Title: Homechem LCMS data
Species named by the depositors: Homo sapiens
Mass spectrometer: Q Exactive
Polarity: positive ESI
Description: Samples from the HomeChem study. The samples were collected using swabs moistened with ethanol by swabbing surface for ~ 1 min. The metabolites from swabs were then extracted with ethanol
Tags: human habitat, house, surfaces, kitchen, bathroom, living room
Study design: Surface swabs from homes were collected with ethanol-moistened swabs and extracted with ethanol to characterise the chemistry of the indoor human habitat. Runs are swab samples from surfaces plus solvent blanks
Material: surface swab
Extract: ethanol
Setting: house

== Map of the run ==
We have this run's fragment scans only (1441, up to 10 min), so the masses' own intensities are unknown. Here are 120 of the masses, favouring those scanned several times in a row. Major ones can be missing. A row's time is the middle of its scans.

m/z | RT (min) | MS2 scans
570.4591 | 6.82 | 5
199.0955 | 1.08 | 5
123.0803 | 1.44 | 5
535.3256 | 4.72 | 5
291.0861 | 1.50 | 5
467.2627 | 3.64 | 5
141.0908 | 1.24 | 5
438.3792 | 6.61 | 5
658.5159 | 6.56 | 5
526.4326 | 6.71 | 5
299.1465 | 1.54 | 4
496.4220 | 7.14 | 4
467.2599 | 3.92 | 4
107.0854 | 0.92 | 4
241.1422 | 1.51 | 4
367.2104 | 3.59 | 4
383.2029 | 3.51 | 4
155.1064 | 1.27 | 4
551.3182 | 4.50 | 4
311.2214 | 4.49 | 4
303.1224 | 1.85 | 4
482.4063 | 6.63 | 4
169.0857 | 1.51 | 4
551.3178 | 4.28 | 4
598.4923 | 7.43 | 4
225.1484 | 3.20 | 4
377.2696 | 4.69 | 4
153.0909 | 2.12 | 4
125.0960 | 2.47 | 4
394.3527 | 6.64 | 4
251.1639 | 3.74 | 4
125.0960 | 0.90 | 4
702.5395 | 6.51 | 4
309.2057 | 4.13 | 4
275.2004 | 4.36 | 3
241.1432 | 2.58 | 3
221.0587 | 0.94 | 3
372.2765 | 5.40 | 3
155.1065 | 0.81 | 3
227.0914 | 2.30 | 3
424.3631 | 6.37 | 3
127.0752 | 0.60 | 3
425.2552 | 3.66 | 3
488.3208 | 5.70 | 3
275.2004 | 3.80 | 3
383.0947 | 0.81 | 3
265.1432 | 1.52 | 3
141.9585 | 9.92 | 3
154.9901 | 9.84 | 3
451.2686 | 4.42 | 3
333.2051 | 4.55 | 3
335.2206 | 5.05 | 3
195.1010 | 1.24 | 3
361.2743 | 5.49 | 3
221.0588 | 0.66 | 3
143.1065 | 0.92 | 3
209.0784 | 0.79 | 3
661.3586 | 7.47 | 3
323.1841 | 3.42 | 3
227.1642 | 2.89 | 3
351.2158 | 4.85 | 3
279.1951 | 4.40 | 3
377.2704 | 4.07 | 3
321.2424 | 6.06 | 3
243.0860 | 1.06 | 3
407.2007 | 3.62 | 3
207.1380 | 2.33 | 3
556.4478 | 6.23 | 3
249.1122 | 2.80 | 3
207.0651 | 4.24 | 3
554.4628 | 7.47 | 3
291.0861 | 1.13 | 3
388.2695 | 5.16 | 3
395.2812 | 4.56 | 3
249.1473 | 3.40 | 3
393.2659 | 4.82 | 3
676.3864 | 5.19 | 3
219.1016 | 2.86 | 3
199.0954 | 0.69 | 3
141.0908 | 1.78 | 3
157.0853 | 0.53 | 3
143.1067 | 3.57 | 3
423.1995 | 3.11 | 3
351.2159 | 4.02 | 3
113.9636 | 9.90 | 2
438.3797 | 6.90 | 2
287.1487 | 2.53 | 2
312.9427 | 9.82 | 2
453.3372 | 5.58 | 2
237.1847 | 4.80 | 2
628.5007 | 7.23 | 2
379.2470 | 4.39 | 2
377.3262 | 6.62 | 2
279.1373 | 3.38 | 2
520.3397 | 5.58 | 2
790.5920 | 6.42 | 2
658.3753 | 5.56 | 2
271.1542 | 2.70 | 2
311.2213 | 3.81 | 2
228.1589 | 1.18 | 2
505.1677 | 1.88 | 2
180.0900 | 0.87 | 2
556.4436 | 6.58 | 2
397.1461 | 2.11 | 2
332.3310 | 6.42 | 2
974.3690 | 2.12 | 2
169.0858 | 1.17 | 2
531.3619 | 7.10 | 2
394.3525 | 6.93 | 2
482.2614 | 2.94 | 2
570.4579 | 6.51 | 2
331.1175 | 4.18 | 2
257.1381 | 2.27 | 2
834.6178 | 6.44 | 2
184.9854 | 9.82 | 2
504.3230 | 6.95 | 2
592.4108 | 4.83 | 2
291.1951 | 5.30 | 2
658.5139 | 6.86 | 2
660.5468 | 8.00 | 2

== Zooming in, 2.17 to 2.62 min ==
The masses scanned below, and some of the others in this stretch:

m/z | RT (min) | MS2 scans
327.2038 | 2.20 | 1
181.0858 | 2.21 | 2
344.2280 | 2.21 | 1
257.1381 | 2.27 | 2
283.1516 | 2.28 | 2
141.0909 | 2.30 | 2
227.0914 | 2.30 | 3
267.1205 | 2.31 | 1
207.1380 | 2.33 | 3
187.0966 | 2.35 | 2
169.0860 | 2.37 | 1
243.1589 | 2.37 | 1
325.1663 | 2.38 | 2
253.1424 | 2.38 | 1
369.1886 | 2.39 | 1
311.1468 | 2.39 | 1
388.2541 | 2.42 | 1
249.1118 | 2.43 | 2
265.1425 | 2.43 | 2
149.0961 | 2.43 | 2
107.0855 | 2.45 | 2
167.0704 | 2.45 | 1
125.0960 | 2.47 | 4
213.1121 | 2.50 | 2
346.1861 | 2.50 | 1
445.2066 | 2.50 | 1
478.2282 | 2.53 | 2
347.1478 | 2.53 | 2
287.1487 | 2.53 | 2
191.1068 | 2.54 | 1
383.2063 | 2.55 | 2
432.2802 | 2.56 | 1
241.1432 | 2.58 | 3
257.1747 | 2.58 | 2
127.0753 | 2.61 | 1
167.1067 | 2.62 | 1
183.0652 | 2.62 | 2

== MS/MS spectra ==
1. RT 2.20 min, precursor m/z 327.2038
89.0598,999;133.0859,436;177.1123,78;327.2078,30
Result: Best ion formula, uncertain: C18H28N2NaO2+. This ion alone may not settle the call.

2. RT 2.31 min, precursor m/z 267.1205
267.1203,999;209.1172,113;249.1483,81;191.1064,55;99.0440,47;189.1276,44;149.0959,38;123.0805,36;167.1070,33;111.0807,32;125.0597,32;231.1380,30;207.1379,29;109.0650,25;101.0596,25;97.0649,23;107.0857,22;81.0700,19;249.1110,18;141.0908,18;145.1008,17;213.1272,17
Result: Likely formula C12H20O5 ([M+Na]+, ion C12H20NaO5+).
Annotated peaks: 81.0700 = C6H9+ (loss of C6H11NaO5) | 97.0649 = C6H9O+ (loss of C6H11NaO4) | 99.0440 = C5H7O2+ (loss of C7H13NaO3) | 101.0596 = C5H9O2+ (loss of C7H11NaO3) | 107.0857 = C8H11+ (loss of C4H9NaO5) | 109.0650 = C7H9O+ (loss of C5H11NaO4) | 111.0807 = C7H11O+ (loss of C5H9NaO4) | 123.0805 = C8H11O+ (loss of C4H9NaO4) | 125.0597 = C7H9O2+ (loss of C5H11NaO3) | 141.0908 = C8H13O2+ (loss of C4H7NaO3) | 145.1008 = C11H13+ | 149.0959 = C10H13O+ | 167.1070 = C10H15O2+ (loss of C2H5NaO3) | 191.1064 = C12H15O2+ | 209.1172 = C12H17O3+ | 267.1203 = precursor

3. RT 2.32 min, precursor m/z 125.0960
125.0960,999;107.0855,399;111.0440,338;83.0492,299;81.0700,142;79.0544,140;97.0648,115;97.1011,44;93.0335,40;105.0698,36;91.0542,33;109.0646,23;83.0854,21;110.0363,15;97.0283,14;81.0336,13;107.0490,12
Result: Likely formula C8H12O ([M+H]+, ion C8H13O+). Likely class: Organooxygen compounds.
Annotated peaks: 79.0544 = C6H7+ (loss of C2H6O) | 81.0700 = C6H9+ (loss of C2H4O) | 83.0492 = C5H7O+ (loss of C3H6) | 83.0854 = C6H11+ (loss of C2H2O) | 91.0542 = C7H7+ | 97.0648 = C6H9O+ (loss of C2H4) | 97.1011 = C7H13+ (loss of CO) | 107.0855 = C8H11+ (loss of H2O) | 109.0646 = C7H9O+ (loss of CH4) | 125.0960 = precursor
Candidates for C8H12O [M+H]+, with the chance of each: 2,4-dimethylcyclohex-2-en-1-one, CC1=CC(C)CCC1=O 3% | 3,4-dimethylcyclohex-2-en-1-one, CC1=CC(=O)CCC1C 3% | 1-(5-methylcyclopenten-1-yl)ethanone, CC(=O)C1=CCCC1C 3% | 2,3-Dimethyl-2-cyclohexen-1-one, CC1=C(C)C(=O)CCC1 3% | something else 88%

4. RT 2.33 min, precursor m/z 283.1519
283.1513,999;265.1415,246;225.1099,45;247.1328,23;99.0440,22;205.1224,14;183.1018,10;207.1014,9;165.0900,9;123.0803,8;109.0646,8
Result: Likely formula C13H24O5 ([M+Na]+, ion C13H24NaO5+).
Annotated peaks: 99.0440 = C5H7O2+ (loss of C8H17NaO3) | 205.1224 = C13H17O2+ | 225.1099 = C10H18NaO4+ (loss of C3H6O) | 265.1415 = C13H22NaO4+ (loss of H2O) | 283.1513 = precursor

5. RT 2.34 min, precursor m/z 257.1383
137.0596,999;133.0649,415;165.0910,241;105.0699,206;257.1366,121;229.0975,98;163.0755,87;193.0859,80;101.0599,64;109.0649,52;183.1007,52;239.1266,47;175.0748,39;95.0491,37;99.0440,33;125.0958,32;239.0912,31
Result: Tentatively 2-[4-(3-Hydroxypropyl)-2-methoxyphenoxy]-1,3-propanediol, COc1cc(CCCO)ccc1OC(CO)CO (C13H20O5, [M+H]+).
Annotated peaks: 101.0599 = C5H9O2+ (loss of C8H12O3) | 105.0699 = C8H9+ (loss of C5H12O5) | 109.0649 = C7H9O+ (loss of C6H12O4) | 133.0649 = C9H9O+ | 137.0596 = C8H9O2+ (loss of C5H12O3) | 163.0755 = C10H11O2+ | 165.0910 = C10H13O2+ (loss of C3H8O3) | 183.1007 = C10H15O3+ (loss of C3H6O2) | 193.0859 = C11H13O3+ | 257.1366 = precursor
Candidates for C13H20O5 [M+H]+, with the chance of each: 2-[4-(3-Hydroxypropyl)-2-methoxyphenoxy]-1,3-propanediol, COc1cc(CCCO)ccc1OC(CO)CO 63% | something else 37%

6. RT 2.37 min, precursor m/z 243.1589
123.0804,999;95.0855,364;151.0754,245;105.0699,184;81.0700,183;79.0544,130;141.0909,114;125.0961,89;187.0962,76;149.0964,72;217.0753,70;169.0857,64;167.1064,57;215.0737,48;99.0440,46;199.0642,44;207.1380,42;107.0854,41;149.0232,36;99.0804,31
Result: Likely formula C13H22O4 ([M+H]+, ion C13H23O4+).
Annotated peaks: 79.0544 = C6H7+ (loss of C7H16O4) | 81.0700 = C6H9+ (loss of C7H14O4) | 95.0855 = C7H11+ (loss of C6H12O4) | 99.0440 = C5H7O2+ (loss of C8H16O2) | 105.0699 = C8H9+ | 107.0854 = C8H11+ (loss of C5H12O4) | 123.0804 = C8H11O+ (loss of C5H12O3) | 125.0961 = C8H13O+ (loss of C5H10O3) | 141.0909 = C8H13O2+ (loss of C5H10O2) | 149.0964 = C10H13O+ | 167.1064 = C10H15O2+ (loss of C3H8O2) | 169.0857 = C9H13O3+ (loss of C4H10O) | 187.0962 = C9H15O4+ (loss of C4H8) | 207.1380 = C13H19O2+ (loss of 2 H2O)

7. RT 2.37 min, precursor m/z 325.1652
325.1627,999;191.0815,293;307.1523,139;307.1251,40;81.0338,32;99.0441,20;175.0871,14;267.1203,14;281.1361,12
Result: Fragments with one fitting formula: 99.0441 C5H7O2+, 81.0338 C5H5O+. Formula: undetermined. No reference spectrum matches.

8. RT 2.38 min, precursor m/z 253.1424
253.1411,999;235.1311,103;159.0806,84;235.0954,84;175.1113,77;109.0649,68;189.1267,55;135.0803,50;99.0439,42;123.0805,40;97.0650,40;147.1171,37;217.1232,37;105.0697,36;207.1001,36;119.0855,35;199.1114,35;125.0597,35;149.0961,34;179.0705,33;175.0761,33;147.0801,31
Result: Losses from the precursor: H2O to 235.1311, C2H6O to 207.1001, 3 H2O to 199.1114, CH2O2 + H2O to 189.1267. Fragments with one fitting formula: 149.0961 C10H13O+, 147.1171 C11H15+, 135.0803 C9H11O+, 125.0597 C7H9O2+, 123.0805 C8H11O+, 119.0855 C9H11+, 109.0649 C7H9O+, 105.0697 C8H9+, 99.0439 C5H7O2+, 97.0650 C6H9O+. Formula: undetermined. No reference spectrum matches.

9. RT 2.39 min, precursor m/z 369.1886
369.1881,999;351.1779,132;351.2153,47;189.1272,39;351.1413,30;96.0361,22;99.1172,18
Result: Losses from the precursor: H2O to 351.1779. Fragments with one fitting formula: 99.1172 C7H15+. Formula: undetermined. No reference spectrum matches.

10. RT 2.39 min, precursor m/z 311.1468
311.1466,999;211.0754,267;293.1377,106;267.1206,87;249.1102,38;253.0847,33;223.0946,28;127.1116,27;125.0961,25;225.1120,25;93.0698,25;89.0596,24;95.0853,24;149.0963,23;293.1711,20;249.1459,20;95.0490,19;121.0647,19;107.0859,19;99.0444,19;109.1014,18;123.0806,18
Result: The ion is C14H24NaO6+. This scan alone may not settle the call.

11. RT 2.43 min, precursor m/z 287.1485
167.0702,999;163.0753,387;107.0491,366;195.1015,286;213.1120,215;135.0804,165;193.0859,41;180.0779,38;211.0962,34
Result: Tentatively COc1cc(CCCO)cc(OC)c1OC(CO)CO (C14H22O6, [M+H]+).
Annotated peaks: 107.0491 = C7H7O+ (loss of C7H16O5) | 135.0804 = C9H11O+ (loss of C5H12O5) | 167.0702 = C9H11O3+ (loss of C5H12O3) | 193.0859 = C11H13O3+ | 195.1015 = C11H15O3+ (loss of C3H8O3) | 213.1120 = C11H17O4+ (loss of C3H6O2)
Candidates for C14H22O6 [M+H]+, with the chance of each: COc1cc(CCCO)cc(OC)c1OC(CO)CO 68% | something else 32%

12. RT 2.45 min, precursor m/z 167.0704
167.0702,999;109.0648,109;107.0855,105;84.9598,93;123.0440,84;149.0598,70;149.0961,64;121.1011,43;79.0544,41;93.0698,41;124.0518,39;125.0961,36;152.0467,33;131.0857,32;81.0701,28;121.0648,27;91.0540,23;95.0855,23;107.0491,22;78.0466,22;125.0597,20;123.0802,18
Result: Likely formula C9H10O3 ([M+H]+, ion C9H11O3+).
Annotated peaks: 78.0466 = C6H6+• | 79.0544 = C6H7+ (loss of C3H4O3) | 81.0701 = C6H9+ (loss of C3H2O3) | 91.0540 = C7H7+ (loss of C2H4O3) | 93.0698 = C7H9+ (loss of C2H2O3) | 95.0855 = C7H11+ (loss of C2O3) | 107.0491 = C7H7O+ (loss of C2H4O2) | 109.0648 = C7H9O+ (loss of C2H2O2) | 121.0648 = C8H9O+ (loss of CH2O2) | 123.0440 = C7H7O2+ (loss of C2H4O) | 123.0802 = C8H11O+ (loss of CO2) | 124.0518 = C7H8O2+• | 125.0597 = C7H9O2+ (loss of C2H2O) | 149.0598 = C9H9O2+ (loss of H2O) | 152.0467 = C8H8O3+• | 167.0702 = precursor

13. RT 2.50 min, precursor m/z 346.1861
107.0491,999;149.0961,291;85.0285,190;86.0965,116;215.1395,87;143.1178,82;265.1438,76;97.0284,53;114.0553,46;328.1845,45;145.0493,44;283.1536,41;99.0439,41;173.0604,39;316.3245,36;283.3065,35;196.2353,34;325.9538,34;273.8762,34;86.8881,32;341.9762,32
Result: [M+NH4]+ of C16H24O7; a weak lead is Rhododendrin, CC(CCc1ccc(O)cc1)OC1OC(CO)C(O)C(O)C1O or something close to it.
Annotated peaks: 85.0285 = C4H5O2+ | 97.0284 = C5H5O2+ | 99.0439 = C5H7O2+ | 107.0491 = C7H7O+ | 145.0493 = C6H9O4+ | 149.0961 = C10H13O+ (loss of C6H15NO6) | 265.1438 = C15H21O4+ | 283.1536 = C15H23O5+ (loss of CH5NO2)

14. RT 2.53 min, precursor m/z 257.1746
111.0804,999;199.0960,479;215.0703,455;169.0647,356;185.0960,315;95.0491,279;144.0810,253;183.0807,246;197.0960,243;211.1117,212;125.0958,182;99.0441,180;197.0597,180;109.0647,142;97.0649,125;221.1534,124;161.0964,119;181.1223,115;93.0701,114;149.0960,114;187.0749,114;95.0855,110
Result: The ion is C14H25O4+. This scan alone may not settle the call.
Annotated peaks: 93.0701 = C7H9+ (loss of C7H16O4) | 95.0491 = C6H7O+ (loss of C8H18O3) | 95.0855 = C7H11+ (loss of C7H14O4) | 97.0649 = C6H9O+ (loss of C8H16O3) | 99.0441 = C5H7O2+ (loss of C9H18O2) | 109.0647 = C7H9O+ (loss of C7H16O3) | 111.0804 = C7H11O+ (loss of C7H14O3) | 125.0958 = C8H13O+ (loss of C6H12O3) | 161.0964 = C11H13O+ | 181.1223 = C11H17O2+ (loss of C3H8O2) | 199.0960 = C10H15O4+ (loss of C4H10) | 221.1534 = C14H21O2+ (loss of 2 H2O)

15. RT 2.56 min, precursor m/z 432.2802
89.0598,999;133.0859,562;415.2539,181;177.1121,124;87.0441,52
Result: Likely Nonaethylene glycol, OCCOCCOCCOCCOCCOCCOCCOCCOCCO (C18H38O10, [M+NH4]+). Likely class: Organooxygen compounds.
Annotated peaks: 87.0441 = C4H7O2+ | 89.0598 = C4H9O2+ from *CCOCCO | 133.0859 = C6H13O3+ from *CCOCCOCCO | 177.1121 = C8H17O4+ from *CCOCCOCCOCCO | 415.2539 = C18H39O10+ (loss of NH3)
Candidates for C18H38O10 [M+NH4]+, with the chance of each: Nonaethylene glycol, OCCOCCOCCOCCOCCOCCOCCOCCOCCO 88% | something else 12%

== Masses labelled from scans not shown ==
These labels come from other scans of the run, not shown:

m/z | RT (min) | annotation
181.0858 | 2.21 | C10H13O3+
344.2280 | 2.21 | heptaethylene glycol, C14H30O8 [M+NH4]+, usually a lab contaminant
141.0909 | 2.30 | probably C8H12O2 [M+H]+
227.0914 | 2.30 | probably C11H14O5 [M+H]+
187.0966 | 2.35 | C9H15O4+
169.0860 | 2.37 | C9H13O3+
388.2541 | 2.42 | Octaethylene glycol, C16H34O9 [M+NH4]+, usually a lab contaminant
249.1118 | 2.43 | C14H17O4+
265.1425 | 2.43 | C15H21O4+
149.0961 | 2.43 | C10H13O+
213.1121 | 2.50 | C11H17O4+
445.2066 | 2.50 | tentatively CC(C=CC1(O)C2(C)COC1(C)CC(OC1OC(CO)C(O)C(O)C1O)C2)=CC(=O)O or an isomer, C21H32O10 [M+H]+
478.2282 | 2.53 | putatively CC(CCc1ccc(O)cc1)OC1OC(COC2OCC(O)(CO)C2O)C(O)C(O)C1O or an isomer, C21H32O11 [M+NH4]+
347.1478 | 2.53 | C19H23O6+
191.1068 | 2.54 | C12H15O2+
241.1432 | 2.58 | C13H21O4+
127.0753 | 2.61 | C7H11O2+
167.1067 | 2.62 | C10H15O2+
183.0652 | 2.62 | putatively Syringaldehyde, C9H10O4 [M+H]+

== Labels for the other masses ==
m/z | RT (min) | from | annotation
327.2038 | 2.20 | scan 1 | tentatively C18H28N2NaO2+
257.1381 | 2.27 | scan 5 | tentatively 2-[4-(3-Hydroxypropyl)-2-methoxyphenoxy]-1,3-propanediol, C13H20O5 [M+H]+
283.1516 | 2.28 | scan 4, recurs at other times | probably C13H24O5 [M+Na]+ (perhaps background, or a peak's tail)
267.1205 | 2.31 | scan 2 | probably C12H20O5 [M+Na]+
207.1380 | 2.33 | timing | probably [M+H-2H2O]+ of the molecule that gives 243.1589 (C13H22O4)
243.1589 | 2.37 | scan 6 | probably C13H22O4 [M+H]+
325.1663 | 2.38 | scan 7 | unassigned
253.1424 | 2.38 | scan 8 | unassigned
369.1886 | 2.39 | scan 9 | unassigned
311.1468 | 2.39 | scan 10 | probably C14H24NaO6+
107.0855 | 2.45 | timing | probably [M+H-H2O]+ of the molecule that gives 125.0960 (C8H12O)
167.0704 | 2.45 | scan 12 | probably C9H10O3 [M+H]+
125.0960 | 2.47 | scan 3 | probably C8H12O [M+H]+
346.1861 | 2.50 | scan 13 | tentatively Rhododendrin or an isomer, C16H24O7 [M+NH4]+
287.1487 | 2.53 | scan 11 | tentatively COc1cc(CCCO)cc(OC)c1OC(CO)CO, C14H22O6 [M+H]+
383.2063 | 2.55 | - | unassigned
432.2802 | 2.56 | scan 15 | likely Nonaethylene glycol, C18H38O10 [M+NH4]+, usually a lab contaminant
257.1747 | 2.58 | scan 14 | probably C14H25O4+

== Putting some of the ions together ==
- At 2.37 min, 2 masses probably come from one molecule, C13H22O4: 243.1589 [M+H]+ and 207.1380 [M+H-2H2O]+.
- At 2.47 min, 2 masses probably come from one molecule, C8H12O: 125.0960 [M+H]+ and 107.0855 [M+H-H2O]+.